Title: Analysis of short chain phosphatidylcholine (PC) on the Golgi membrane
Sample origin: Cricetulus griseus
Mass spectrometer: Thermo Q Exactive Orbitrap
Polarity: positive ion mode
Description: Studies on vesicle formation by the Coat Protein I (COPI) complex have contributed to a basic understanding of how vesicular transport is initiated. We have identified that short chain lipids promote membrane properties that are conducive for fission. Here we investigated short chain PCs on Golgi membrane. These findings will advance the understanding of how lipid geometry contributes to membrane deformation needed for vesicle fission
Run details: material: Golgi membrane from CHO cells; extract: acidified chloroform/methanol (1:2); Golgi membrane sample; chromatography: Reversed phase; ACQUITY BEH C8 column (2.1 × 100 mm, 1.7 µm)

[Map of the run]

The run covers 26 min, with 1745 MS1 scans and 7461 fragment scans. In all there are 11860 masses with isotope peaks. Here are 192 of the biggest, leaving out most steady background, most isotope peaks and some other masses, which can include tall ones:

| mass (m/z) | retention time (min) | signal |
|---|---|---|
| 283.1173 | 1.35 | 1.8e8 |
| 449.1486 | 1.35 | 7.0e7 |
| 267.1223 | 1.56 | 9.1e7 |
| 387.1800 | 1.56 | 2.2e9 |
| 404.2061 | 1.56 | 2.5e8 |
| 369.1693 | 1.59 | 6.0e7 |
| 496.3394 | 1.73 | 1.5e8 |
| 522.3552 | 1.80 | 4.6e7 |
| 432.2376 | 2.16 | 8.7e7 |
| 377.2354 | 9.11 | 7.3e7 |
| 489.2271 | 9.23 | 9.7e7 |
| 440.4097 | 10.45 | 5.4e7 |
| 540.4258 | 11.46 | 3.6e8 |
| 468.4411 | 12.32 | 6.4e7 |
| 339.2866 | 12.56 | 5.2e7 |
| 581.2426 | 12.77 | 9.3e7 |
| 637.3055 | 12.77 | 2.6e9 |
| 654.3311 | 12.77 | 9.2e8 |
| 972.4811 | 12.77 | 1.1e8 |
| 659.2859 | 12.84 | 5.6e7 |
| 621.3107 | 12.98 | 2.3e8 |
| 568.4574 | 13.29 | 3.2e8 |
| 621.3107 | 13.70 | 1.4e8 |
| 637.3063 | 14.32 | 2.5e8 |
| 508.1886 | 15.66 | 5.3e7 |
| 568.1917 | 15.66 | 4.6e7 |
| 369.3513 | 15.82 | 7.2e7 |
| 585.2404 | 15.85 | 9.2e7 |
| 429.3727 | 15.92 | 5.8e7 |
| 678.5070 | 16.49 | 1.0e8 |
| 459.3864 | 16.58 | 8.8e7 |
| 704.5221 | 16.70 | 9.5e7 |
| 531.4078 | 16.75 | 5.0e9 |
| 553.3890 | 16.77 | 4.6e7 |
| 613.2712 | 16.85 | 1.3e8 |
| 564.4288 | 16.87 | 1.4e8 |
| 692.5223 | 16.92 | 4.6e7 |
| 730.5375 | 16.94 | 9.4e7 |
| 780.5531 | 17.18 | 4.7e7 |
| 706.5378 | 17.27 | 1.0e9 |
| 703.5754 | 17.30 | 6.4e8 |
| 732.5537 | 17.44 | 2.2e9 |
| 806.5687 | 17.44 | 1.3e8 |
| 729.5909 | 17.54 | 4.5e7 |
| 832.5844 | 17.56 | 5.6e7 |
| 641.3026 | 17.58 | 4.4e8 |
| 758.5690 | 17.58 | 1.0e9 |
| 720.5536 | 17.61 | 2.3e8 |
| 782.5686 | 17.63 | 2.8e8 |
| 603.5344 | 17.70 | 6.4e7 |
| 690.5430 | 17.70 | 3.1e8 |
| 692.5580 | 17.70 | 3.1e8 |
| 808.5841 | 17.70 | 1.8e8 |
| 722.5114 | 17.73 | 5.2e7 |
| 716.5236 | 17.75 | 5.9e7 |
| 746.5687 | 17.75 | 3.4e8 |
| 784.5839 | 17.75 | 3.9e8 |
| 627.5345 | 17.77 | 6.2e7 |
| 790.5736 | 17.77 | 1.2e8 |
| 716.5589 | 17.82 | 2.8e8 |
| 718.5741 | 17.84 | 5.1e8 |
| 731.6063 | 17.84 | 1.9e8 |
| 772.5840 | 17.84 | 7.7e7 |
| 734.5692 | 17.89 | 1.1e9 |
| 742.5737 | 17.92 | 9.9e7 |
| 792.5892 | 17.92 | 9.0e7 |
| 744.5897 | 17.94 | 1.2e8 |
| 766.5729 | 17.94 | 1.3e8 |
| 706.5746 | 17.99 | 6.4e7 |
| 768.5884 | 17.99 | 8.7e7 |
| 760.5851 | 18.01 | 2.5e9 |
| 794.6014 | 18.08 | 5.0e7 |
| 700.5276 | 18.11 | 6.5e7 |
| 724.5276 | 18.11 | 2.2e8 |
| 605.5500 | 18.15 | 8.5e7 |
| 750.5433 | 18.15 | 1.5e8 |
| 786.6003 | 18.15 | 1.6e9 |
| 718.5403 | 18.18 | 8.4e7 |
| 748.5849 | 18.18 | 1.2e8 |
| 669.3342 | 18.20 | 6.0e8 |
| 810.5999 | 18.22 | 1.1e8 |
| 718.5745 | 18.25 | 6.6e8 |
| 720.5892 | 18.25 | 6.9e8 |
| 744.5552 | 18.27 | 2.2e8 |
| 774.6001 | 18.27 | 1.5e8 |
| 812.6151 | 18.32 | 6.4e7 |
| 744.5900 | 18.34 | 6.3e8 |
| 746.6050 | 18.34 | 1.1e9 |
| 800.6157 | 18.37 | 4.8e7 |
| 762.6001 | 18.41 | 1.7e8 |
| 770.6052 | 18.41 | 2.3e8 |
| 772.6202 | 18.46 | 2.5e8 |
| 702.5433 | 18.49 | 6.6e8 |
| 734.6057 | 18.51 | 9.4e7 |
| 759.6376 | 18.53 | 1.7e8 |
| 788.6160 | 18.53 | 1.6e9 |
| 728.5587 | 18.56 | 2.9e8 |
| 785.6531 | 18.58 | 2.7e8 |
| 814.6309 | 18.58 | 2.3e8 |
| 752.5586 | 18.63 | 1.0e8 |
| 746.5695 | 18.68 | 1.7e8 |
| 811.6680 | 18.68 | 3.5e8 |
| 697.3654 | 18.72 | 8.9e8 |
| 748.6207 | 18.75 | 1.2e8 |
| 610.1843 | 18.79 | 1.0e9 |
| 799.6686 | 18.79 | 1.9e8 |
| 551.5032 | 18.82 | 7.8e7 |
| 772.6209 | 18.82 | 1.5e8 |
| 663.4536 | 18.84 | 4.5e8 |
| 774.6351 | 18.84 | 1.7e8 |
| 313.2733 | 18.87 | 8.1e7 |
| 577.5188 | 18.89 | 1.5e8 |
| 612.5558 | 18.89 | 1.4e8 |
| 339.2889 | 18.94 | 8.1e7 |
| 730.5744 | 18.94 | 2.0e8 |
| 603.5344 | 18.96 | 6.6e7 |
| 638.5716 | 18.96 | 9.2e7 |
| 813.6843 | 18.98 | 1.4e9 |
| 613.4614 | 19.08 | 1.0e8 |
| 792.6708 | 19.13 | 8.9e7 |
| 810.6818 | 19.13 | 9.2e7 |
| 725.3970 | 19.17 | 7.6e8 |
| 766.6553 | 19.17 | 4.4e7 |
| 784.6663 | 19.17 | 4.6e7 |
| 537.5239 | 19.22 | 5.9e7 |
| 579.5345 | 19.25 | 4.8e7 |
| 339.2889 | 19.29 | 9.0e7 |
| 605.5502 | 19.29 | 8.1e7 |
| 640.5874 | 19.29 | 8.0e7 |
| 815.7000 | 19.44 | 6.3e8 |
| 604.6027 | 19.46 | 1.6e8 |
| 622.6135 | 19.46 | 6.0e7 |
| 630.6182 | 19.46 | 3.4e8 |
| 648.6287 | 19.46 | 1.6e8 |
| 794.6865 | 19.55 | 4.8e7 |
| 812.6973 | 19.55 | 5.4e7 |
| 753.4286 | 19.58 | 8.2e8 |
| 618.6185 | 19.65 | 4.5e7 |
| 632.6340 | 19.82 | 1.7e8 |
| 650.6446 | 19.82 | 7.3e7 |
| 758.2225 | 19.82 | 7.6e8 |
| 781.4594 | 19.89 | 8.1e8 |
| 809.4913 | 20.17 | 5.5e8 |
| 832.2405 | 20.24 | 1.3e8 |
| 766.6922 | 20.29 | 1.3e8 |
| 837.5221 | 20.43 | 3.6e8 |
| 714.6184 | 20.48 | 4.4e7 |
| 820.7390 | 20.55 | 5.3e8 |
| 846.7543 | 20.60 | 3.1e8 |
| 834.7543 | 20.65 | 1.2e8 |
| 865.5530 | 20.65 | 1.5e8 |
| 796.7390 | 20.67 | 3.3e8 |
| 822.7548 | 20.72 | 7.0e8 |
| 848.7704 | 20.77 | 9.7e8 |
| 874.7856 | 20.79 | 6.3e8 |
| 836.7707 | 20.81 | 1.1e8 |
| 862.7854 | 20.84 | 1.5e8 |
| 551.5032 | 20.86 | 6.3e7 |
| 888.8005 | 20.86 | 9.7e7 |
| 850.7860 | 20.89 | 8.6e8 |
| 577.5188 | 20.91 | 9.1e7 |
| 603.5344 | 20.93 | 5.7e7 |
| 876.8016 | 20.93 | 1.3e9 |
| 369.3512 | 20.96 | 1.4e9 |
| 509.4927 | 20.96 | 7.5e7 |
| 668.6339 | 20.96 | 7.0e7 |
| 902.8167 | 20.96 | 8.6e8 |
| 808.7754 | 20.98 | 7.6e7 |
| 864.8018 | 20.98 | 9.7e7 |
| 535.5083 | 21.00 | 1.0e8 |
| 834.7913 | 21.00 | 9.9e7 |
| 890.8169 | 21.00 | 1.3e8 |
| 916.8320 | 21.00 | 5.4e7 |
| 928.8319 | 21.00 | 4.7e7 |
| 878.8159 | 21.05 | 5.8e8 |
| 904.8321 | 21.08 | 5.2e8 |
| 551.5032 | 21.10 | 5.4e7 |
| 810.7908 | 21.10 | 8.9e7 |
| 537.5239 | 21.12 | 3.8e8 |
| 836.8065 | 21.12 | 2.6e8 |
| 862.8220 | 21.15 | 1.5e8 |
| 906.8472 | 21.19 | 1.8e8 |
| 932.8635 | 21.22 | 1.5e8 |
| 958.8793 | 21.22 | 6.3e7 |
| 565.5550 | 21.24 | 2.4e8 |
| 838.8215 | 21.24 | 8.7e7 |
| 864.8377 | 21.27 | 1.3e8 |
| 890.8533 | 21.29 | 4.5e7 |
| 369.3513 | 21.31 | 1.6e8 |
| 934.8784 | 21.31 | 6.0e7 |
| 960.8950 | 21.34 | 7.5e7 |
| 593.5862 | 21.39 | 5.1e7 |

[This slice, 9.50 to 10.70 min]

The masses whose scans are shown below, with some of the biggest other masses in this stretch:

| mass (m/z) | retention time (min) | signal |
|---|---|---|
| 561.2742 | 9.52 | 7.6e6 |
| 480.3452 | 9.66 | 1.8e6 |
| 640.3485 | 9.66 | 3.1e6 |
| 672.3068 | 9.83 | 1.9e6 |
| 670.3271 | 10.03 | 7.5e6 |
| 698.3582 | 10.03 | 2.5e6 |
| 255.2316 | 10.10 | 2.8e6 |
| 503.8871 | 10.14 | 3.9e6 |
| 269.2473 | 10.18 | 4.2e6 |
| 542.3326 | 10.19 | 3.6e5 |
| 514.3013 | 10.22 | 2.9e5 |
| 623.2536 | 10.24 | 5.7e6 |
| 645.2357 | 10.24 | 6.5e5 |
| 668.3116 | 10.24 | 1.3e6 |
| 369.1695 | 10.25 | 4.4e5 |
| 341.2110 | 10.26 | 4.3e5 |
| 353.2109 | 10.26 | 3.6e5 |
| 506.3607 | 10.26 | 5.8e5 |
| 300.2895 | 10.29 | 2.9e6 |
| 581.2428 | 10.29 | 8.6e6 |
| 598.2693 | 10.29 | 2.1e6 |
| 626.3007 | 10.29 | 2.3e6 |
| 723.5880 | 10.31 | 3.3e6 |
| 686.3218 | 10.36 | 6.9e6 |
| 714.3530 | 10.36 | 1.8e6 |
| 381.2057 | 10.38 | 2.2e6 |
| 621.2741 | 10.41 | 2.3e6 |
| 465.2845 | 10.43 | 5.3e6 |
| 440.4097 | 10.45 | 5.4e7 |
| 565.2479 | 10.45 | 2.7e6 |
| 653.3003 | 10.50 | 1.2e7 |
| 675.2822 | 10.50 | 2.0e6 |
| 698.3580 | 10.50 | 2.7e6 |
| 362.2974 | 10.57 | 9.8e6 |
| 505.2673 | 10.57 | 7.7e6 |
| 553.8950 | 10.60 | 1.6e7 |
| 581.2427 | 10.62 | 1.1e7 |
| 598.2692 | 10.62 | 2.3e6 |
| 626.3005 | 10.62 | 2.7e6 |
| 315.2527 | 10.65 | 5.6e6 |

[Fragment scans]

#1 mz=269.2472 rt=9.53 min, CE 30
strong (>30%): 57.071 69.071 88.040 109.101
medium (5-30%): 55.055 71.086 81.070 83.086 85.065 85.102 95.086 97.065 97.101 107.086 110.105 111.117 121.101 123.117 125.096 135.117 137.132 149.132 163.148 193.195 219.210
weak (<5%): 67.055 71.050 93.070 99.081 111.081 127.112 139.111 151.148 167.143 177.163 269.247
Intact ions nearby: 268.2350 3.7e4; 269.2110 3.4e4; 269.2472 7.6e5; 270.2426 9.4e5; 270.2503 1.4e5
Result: Ion C17H33O2+, likely [M+H]+ of C17H32O2; structure open. Confidence 0.83.
Structure candidates for C17H32O2 [M+H]+, most likely first:
16% CC(O)CC1C(C)(O)CCC2C(C)(C)CCCC21C
84% not listed
Peaks:
55.055 C4H7+
57.071 C4H9+
67.055 C5H7+
69.071 C5H9+
71.086 C5H11+
81.070 C6H9+
83.086 C6H11+
85.065 C5H9O+
85.102 C6H13+
93.070 C7H9+
95.086 C7H11+
97.065 C6H9O+
97.101 C7H13+
99.081 C6H11O+
107.086 C8H11+
109.101 C8H13+
111.117 C8H15+
121.101 C9H13+
125.096 C8H13O+
127.112 C8H15O+
135.117 C10H15+
137.132 C10H17+
151.148 C11H19+
193.195 C14H25+
219.210 C16H27+
269.247 C17H33O2+ (precursor)

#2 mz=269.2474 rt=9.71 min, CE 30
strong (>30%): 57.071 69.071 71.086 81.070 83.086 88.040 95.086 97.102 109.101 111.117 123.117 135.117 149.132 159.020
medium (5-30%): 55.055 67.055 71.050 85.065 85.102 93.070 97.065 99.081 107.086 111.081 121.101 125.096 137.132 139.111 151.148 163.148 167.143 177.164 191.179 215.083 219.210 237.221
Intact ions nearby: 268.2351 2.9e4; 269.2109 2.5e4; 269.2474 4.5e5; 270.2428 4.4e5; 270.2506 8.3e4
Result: Ion C17H33O2+, likely [M+H]+ of C17H32O2; structure open. Confidence 0.82.
Structure candidates for C17H32O2 [M+H]+, most likely first:
16% CC(O)CC1C(C)(O)CCC2C(C)(C)CCCC21C
84% not listed
Peaks:
55.055 C4H7+
57.071 C4H9+
67.055 C5H7+
69.071 C5H9+
71.050 C4H7O+
71.086 C5H11+
81.070 C6H9+
83.086 C6H11+
85.065 C5H9O+
85.102 C6H13+
93.070 C7H9+
95.086 C7H11+
97.065 C6H9O+
97.102 C7H13+
99.081 C6H11O+
107.086 C8H11+
109.101 C8H13+
111.081 C7H11O+
111.117 C8H15+
121.101 C9H13+
125.096 C8H13O+
135.117 C10H15+
137.132 C10H17+
139.111 C9H15O+
151.148 C11H19+
167.143 C11H19O+
191.179 C14H23+
219.210 C16H27+
237.221 C16H29O+

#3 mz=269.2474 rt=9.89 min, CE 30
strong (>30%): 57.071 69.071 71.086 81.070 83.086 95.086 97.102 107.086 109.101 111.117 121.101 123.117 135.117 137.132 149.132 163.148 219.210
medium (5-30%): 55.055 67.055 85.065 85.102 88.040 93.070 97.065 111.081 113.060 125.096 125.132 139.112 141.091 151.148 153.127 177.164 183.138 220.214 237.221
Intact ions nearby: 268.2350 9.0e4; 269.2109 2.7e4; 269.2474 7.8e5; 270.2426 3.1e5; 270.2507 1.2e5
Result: Ion formula C17H33O2+; adduct and structure open. Confidence 1.00. Likely class: Fatty Acyls.
Structure candidates for C17H34O3 [M+H-H2O]+, most likely first:
7% methyl 7-hydroxyhexadecanoate, CCCCCCCCCC(O)CCCCCC(=O)OC
7% methyl 10-hydroxyhexadecanoate, CCCCCCC(O)CCCCCCCCC(=O)OC
6% methyl 8-hydroxyhexadecanoate, CCCCCCCCC(O)CCCCCCC(=O)OC
5% methyl 6-hydroxyhexadecanoate, CCCCCCCCCCC(O)CCCCC(=O)OC
3% methyl 9-hydroxyhexadecanoate, CCCCCCCC(O)CCCCCCCC(=O)OC
72% not listed
Peaks:
55.055 C4H7+
57.071 C4H9+
67.055 C5H7+
69.071 C5H9+
71.086 C5H11+
81.070 C6H9+
83.086 C6H11+
85.065 C5H9O+
85.102 C6H13+
93.070 C7H9+
95.086 C7H11+
97.065 C6H9O+
97.102 C7H13+
107.086 C8H11+
109.101 C8H13+
111.081 C7H11O+
111.117 C8H15+
113.060 C6H9O2+
121.101 C9H13+
125.096 C8H13O+
125.132 C9H17+
135.117 C10H15+
137.132 C10H17+
139.112 C9H15O+
141.091 C8H13O2+
151.148 C11H19+
153.127 C10H17O+
183.138 C11H19O2+
219.210 C16H27+
237.221 C16H29O+

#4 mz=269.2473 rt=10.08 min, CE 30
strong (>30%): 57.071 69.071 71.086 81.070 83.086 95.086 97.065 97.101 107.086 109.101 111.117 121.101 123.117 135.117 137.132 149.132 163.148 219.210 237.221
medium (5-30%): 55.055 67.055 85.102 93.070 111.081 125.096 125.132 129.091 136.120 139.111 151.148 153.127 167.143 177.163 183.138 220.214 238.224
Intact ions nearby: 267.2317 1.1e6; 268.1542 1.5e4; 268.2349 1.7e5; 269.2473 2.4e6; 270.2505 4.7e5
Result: Ion formula C17H33O2+; adduct and structure open. Confidence 1.00. Likely class: Fatty Acyls.
Structure candidates for C17H34O3 [M+H-H2O]+, most likely first:
7% methyl 7-hydroxyhexadecanoate, CCCCCCCCCC(O)CCCCCC(=O)OC
7% methyl 10-hydroxyhexadecanoate, CCCCCCC(O)CCCCCCCCC(=O)OC
6% methyl 8-hydroxyhexadecanoate, CCCCCCCCC(O)CCCCCCC(=O)OC
5% methyl 6-hydroxyhexadecanoate, CCCCCCCCCCC(O)CCCCC(=O)OC
3% methyl 9-hydroxyhexadecanoate, CCCCCCCC(O)CCCCCCCC(=O)OC
72% not listed
Peaks:
55.055 C4H7+
57.071 C4H9+
67.055 C5H7+
69.071 C5H9+
71.086 C5H11+
81.070 C6H9+
83.086 C6H11+
85.102 C6H13+
93.070 C7H9+
95.086 C7H11+
97.065 C6H9O+
97.101 C7H13+
107.086 C8H11+
109.101 C8H13+
111.081 C7H11O+
111.117 C8H15+
121.101 C9H13+
125.096 C8H13O+
125.132 C9H17+
129.091 C7H13O2+
135.117 C10H15+
137.132 C10H17+
139.111 C9H15O+
151.148 C11H19+
153.127 C10H17O+
167.143 C11H19O+
183.138 C11H19O2+
219.210 C16H27+

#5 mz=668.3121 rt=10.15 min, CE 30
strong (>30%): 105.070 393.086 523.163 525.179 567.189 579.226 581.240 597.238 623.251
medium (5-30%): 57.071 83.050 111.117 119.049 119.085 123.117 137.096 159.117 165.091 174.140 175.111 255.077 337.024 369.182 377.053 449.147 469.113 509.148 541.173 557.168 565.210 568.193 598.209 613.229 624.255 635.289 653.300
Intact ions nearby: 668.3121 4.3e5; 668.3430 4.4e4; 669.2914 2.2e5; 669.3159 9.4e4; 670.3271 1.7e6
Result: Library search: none. No confident formula. Low-mass fragments fit 159.117 C12H15+, 137.096 C9H13O+, 119.085 C9H11+, 111.117 C8H15+, 105.070 C8H9+, 83.050 C5H7O+.

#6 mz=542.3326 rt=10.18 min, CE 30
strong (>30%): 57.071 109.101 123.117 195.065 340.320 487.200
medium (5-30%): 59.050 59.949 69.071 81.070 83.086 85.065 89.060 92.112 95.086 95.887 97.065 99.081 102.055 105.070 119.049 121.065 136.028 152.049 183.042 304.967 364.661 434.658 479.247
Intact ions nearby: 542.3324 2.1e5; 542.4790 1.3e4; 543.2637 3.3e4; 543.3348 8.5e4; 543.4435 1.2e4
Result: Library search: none. No confident formula. Low-mass fragments fit 121.065 C8H9O+, 109.101 C8H13+, 105.070 C8H9+, 102.055 C4H8NO2+, 99.081 C6H11O+, 97.065 C6H9O+, 95.086 C7H11+, 89.060 C4H9O2+, 85.065 C5H9O+, 83.086 C6H11+, 81.070 C6H9+, 69.071 C5H9+. Commonly read as 89.060 (polyethylene glycol unit), though other structures fit.

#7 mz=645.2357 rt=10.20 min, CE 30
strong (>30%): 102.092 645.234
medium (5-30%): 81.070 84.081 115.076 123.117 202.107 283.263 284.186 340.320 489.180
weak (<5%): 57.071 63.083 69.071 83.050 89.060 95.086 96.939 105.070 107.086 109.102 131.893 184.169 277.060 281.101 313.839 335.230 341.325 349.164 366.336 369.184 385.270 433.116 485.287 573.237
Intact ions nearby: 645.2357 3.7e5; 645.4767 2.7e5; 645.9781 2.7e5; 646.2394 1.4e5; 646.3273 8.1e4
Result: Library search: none. Ranked ion formulas (unconfirmed): C21H43N4NaO15P+ 0.21. Low-mass fragments fit 115.076 C6H11O2+, 109.102 C8H13+, 105.070 C8H9+, 102.092 C5H12NO+, 95.086 C7H11+, 84.081 C5H10N+, 83.050 C5H7O+, 81.070 C6H9+, 69.071 C5H9+. Commonly read as 84.081 (lysine or pipecolate immonium), though other structures fit. The spectrum may be mixed.

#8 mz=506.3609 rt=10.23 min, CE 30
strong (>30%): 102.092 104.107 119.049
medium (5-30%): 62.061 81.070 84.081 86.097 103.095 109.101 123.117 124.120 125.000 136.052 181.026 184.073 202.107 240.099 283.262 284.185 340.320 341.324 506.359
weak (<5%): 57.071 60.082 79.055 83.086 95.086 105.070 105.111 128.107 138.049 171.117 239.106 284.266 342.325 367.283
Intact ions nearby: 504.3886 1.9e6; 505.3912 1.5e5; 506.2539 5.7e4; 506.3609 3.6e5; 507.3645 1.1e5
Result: Probably LPC O-18:2, C26H52NO6P, as [M+H]+. Confidence 0.81.
Peaks:
57.071 C4H9+
62.061 C2H8NO+
81.070 C6H9+
84.081 C5H10N+
86.097 C5H12N+
95.086 C7H11+
102.092 C5H12NO+
104.107 C5H14NO+
109.101 C8H13+
119.049 C8H7O+
125.000 C2H6O4P+
128.107 C7H14NO+
171.117 C13H15+
181.026 C5H10O5P+
184.073 C5H15NO4P+
240.099 C8H19NO5P+
340.320 C21H42NO2+
506.359 C26H53NO6P+ (precursor)

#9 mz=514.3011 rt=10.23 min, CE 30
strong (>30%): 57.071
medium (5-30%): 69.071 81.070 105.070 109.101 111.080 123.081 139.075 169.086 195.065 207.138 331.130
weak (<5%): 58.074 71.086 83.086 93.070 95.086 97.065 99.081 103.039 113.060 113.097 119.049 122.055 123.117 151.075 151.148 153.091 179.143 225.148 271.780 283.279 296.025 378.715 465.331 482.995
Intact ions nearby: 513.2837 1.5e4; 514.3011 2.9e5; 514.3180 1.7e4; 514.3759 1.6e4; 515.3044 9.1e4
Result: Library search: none. No confident formula. Low-mass fragments fit 123.081 C8H11O+, 111.080 C7H11O+, 109.101 C8H13+, 105.070 C8H9+, 81.070 C6H9+, 69.071 C5H9+.

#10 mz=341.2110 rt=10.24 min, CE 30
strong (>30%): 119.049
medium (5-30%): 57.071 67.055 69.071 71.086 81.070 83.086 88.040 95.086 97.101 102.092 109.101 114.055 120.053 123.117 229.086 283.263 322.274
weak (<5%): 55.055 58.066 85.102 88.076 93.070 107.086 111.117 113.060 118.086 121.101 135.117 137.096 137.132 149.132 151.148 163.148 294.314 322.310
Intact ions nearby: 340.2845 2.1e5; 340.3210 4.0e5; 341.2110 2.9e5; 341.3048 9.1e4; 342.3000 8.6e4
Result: Ion C22H29O3+, likely [M+H]+ of C22H28O3; structure open. Confidence 0.94.
Peaks:
57.071 C4H9+
67.055 C5H7+
69.071 C5H9+
71.086 C5H11+
81.070 C6H9+
83.086 C6H11+
85.102 C6H13+
95.086 C7H11+
97.101 C7H13+
109.101 C8H13+
119.049 C8H7O+
121.101 C9H13+
135.117 C10H15+
229.086 C14H13O3+

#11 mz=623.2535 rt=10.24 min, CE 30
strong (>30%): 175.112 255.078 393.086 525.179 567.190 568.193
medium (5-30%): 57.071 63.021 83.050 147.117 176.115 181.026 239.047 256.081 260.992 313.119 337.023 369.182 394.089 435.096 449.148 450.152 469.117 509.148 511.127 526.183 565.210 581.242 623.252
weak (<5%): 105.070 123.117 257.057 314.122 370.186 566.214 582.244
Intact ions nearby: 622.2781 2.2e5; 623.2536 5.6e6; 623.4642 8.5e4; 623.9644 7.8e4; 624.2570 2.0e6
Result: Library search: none. No confident formula. Low-mass fragments fit 147.117 C11H15+, 83.050 C5H7O+.

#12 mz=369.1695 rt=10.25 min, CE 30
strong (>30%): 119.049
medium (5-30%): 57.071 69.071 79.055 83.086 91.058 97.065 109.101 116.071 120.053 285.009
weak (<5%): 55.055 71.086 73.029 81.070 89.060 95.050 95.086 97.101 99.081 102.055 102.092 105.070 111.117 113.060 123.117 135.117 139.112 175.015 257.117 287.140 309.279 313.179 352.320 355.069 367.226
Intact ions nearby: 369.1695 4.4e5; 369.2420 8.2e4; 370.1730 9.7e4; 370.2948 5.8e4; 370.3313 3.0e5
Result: Ion C22H25O5+, likely [M+H]+ of C22H24O5; structure open. Confidence 0.94.
Peaks:
57.071 C4H9+
69.071 C5H9+
79.055 C6H7+
83.086 C6H11+
95.086 C7H11+
97.065 C6H9O+
109.101 C8H13+
119.049 C8H7O+
313.179 C20H25O3+

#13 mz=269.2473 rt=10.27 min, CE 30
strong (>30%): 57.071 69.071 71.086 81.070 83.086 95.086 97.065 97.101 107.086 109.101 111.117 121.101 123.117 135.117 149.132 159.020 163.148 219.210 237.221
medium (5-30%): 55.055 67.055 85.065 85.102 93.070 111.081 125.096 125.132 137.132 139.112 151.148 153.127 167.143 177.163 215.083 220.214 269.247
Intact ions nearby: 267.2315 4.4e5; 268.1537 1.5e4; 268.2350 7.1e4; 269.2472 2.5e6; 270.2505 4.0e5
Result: Ion formula C17H33O2+; adduct and structure open. Confidence 1.00. Likely class: Fatty Acyls.
Structure candidates for C17H34O3 [M+H-H2O]+, most likely first:
7% methyl 7-hydroxyhexadecanoate, CCCCCCCCCC(O)CCCCCC(=O)OC
7% methyl 10-hydroxyhexadecanoate, CCCCCCC(O)CCCCCCCCC(=O)OC
6% methyl 8-hydroxyhexadecanoate, CCCCCCCCC(O)CCCCCCC(=O)OC
5% methyl 6-hydroxyhexadecanoate, CCCCCCCCCCC(O)CCCCC(=O)OC
3% methyl 9-hydroxyhexadecanoate, CCCCCCCC(O)CCCCCCCC(=O)OC
72% not listed
Peaks:
55.055 C4H7+
57.071 C4H9+
67.055 C5H7+
69.071 C5H9+
71.086 C5H11+
81.070 C6H9+
83.086 C6H11+
85.065 C5H9O+
85.102 C6H13+
93.070 C7H9+
95.086 C7H11+
97.065 C6H9O+
97.101 C7H13+
107.086 C8H11+
109.101 C8H13+
111.081 C7H11O+
111.117 C8H15+
121.101 C9H13+
125.096 C8H13O+
125.132 C9H17+
135.117 C10H15+
137.132 C10H17+
139.112 C9H15O+
151.148 C11H19+
153.127 C10H17O+
167.143 C11H19O+
219.210 C16H27+
269.247 C17H33O2+ (precursor)

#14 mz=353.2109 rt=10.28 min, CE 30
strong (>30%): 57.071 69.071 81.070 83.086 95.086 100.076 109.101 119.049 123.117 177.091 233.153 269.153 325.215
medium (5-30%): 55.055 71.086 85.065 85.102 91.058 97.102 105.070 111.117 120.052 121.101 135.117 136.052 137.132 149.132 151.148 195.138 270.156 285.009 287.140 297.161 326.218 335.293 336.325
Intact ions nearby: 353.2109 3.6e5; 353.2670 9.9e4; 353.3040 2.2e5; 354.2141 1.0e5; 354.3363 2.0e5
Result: Ion formula probably C23H29O3+. Confidence 0.59. The spectrum may be mixed.
Peaks:
55.055 C4H7+
57.071 C4H9+
69.071 C5H9+
71.086 C5H11+
81.070 C6H9+
83.086 C6H11+
85.065 C5H9O+
85.102 C6H13+
95.086 C7H11+
97.102 C7H13+
105.070 C8H9+
109.101 C8H13+
111.117 C8H15+
119.049 C8H7O+
121.101 C9H13+
135.117 C10H15+
136.052 C8H8O2+•
137.132 C10H17+
149.132 C11H17+
151.148 C11H19+
177.091 C11H13O2+
195.138 C12H19O2+
233.153 C15H21O2+

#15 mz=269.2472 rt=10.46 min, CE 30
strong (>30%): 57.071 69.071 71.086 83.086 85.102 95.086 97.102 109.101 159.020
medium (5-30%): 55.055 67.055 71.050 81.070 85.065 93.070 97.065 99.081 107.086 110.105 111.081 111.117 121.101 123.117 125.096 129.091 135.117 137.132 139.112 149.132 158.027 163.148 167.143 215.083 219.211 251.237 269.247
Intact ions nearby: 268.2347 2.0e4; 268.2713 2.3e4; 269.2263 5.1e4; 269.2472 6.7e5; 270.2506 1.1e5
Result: Ion formula C17H33O2+; adduct and structure open. Confidence 1.00. Likely class: Fatty Acyls.
Structure candidates for C17H34O3 [M+H-H2O]+, most likely first:
7% methyl 7-hydroxyhexadecanoate, CCCCCCCCCC(O)CCCCCC(=O)OC
7% methyl 10-hydroxyhexadecanoate, CCCCCCC(O)CCCCCCCCC(=O)OC
6% methyl 8-hydroxyhexadecanoate, CCCCCCCCC(O)CCCCCCC(=O)OC
5% methyl 6-hydroxyhexadecanoate, CCCCCCCCCCC(O)CCCCC(=O)OC
3% methyl 9-hydroxyhexadecanoate, CCCCCCCC(O)CCCCCCCC(=O)OC
72% not listed
Peaks:
55.055 C4H7+
57.071 C4H9+
67.055 C5H7+
69.071 C5H9+
71.050 C4H7O+
71.086 C5H11+
81.070 C6H9+
83.086 C6H11+
85.065 C5H9O+
85.102 C6H13+
93.070 C7H9+
95.086 C7H11+
97.065 C6H9O+
97.102 C7H13+
99.081 C6H11O+
107.086 C8H11+
109.101 C8H13+
111.081 C7H11O+
111.117 C8H15+
121.101 C9H13+
125.096 C8H13O+
129.091 C7H13O2+
135.117 C10H15+
137.132 C10H17+
139.112 C9H15O+
167.143 C11H19O+
219.211 C16H27+
251.237 C17H31O+
269.247 C17H33O2+ (precursor)

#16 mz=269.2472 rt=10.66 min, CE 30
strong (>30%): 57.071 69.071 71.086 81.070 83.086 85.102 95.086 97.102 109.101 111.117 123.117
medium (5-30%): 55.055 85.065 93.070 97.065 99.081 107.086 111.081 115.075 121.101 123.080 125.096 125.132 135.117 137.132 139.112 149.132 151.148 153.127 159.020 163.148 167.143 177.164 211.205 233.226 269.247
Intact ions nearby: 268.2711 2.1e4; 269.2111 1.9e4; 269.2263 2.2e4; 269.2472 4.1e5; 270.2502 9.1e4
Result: Ion formula C17H33O2+; adduct and structure open. Confidence 1.00. Likely class: Fatty Acyls.
Structure candidates for C17H34O3 [M+H-H2O]+, most likely first:
7% methyl 7-hydroxyhexadecanoate, CCCCCCCCCC(O)CCCCCC(=O)OC
7% methyl 10-hydroxyhexadecanoate, CCCCCCC(O)CCCCCCCCC(=O)OC
6% methyl 8-hydroxyhexadecanoate, CCCCCCCCC(O)CCCCCCC(=O)OC
5% methyl 6-hydroxyhexadecanoate, CCCCCCCCCCC(O)CCCCC(=O)OC
3% methyl 9-hydroxyhexadecanoate, CCCCCCCC(O)CCCCCCCC(=O)OC
72% not listed
Peaks:
55.055 C4H7+
57.071 C4H9+
69.071 C5H9+
71.086 C5H11+
81.070 C6H9+
83.086 C6H11+
85.065 C5H9O+
85.102 C6H13+
93.070 C7H9+
95.086 C7H11+
97.065 C6H9O+
97.102 C7H13+
99.081 C6H11O+
107.086 C8H11+
109.101 C8H13+
111.081 C7H11O+
111.117 C8H15+
115.075 C6H11O2+
121.101 C9H13+
123.080 C8H11O+
125.096 C8H13O+
125.132 C9H17+
135.117 C10H15+
137.132 C10H17+
139.112 C9H15O+
151.148 C11H19+
153.127 C10H17O+
167.143 C11H19O+
211.205 C14H27O+
269.247 C17H33O2+ (precursor)

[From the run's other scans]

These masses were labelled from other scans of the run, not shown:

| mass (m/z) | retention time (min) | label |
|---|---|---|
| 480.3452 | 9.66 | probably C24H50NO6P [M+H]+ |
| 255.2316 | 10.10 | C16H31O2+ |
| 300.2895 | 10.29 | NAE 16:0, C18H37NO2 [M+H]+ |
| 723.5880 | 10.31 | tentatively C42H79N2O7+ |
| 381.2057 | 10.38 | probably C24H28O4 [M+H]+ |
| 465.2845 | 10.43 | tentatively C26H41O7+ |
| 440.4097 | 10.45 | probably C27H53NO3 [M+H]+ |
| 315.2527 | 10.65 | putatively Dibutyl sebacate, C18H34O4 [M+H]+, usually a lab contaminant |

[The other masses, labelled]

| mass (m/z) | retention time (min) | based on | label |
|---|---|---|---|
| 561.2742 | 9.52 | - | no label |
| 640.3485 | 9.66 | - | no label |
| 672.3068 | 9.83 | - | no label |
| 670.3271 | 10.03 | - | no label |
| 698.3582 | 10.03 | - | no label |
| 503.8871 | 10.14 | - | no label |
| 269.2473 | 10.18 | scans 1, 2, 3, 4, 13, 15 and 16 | probably C17H32O2 [M+H]+ |
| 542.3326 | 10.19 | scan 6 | no label |
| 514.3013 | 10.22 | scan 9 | no label |
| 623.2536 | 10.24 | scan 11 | no label |
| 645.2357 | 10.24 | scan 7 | no label |
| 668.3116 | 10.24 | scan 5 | no label |
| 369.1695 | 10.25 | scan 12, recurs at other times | probably C22H24O5 [M+H]+ (perhaps background, or a peak's tail) |
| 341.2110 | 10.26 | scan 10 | probably C22H28O3 [M+H]+ |
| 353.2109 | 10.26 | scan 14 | tentatively C23H29O3+ (the spectrum may be mixed) |
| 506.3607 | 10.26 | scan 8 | likely LPC O-18:2, C26H52NO6P [M+H]+ |
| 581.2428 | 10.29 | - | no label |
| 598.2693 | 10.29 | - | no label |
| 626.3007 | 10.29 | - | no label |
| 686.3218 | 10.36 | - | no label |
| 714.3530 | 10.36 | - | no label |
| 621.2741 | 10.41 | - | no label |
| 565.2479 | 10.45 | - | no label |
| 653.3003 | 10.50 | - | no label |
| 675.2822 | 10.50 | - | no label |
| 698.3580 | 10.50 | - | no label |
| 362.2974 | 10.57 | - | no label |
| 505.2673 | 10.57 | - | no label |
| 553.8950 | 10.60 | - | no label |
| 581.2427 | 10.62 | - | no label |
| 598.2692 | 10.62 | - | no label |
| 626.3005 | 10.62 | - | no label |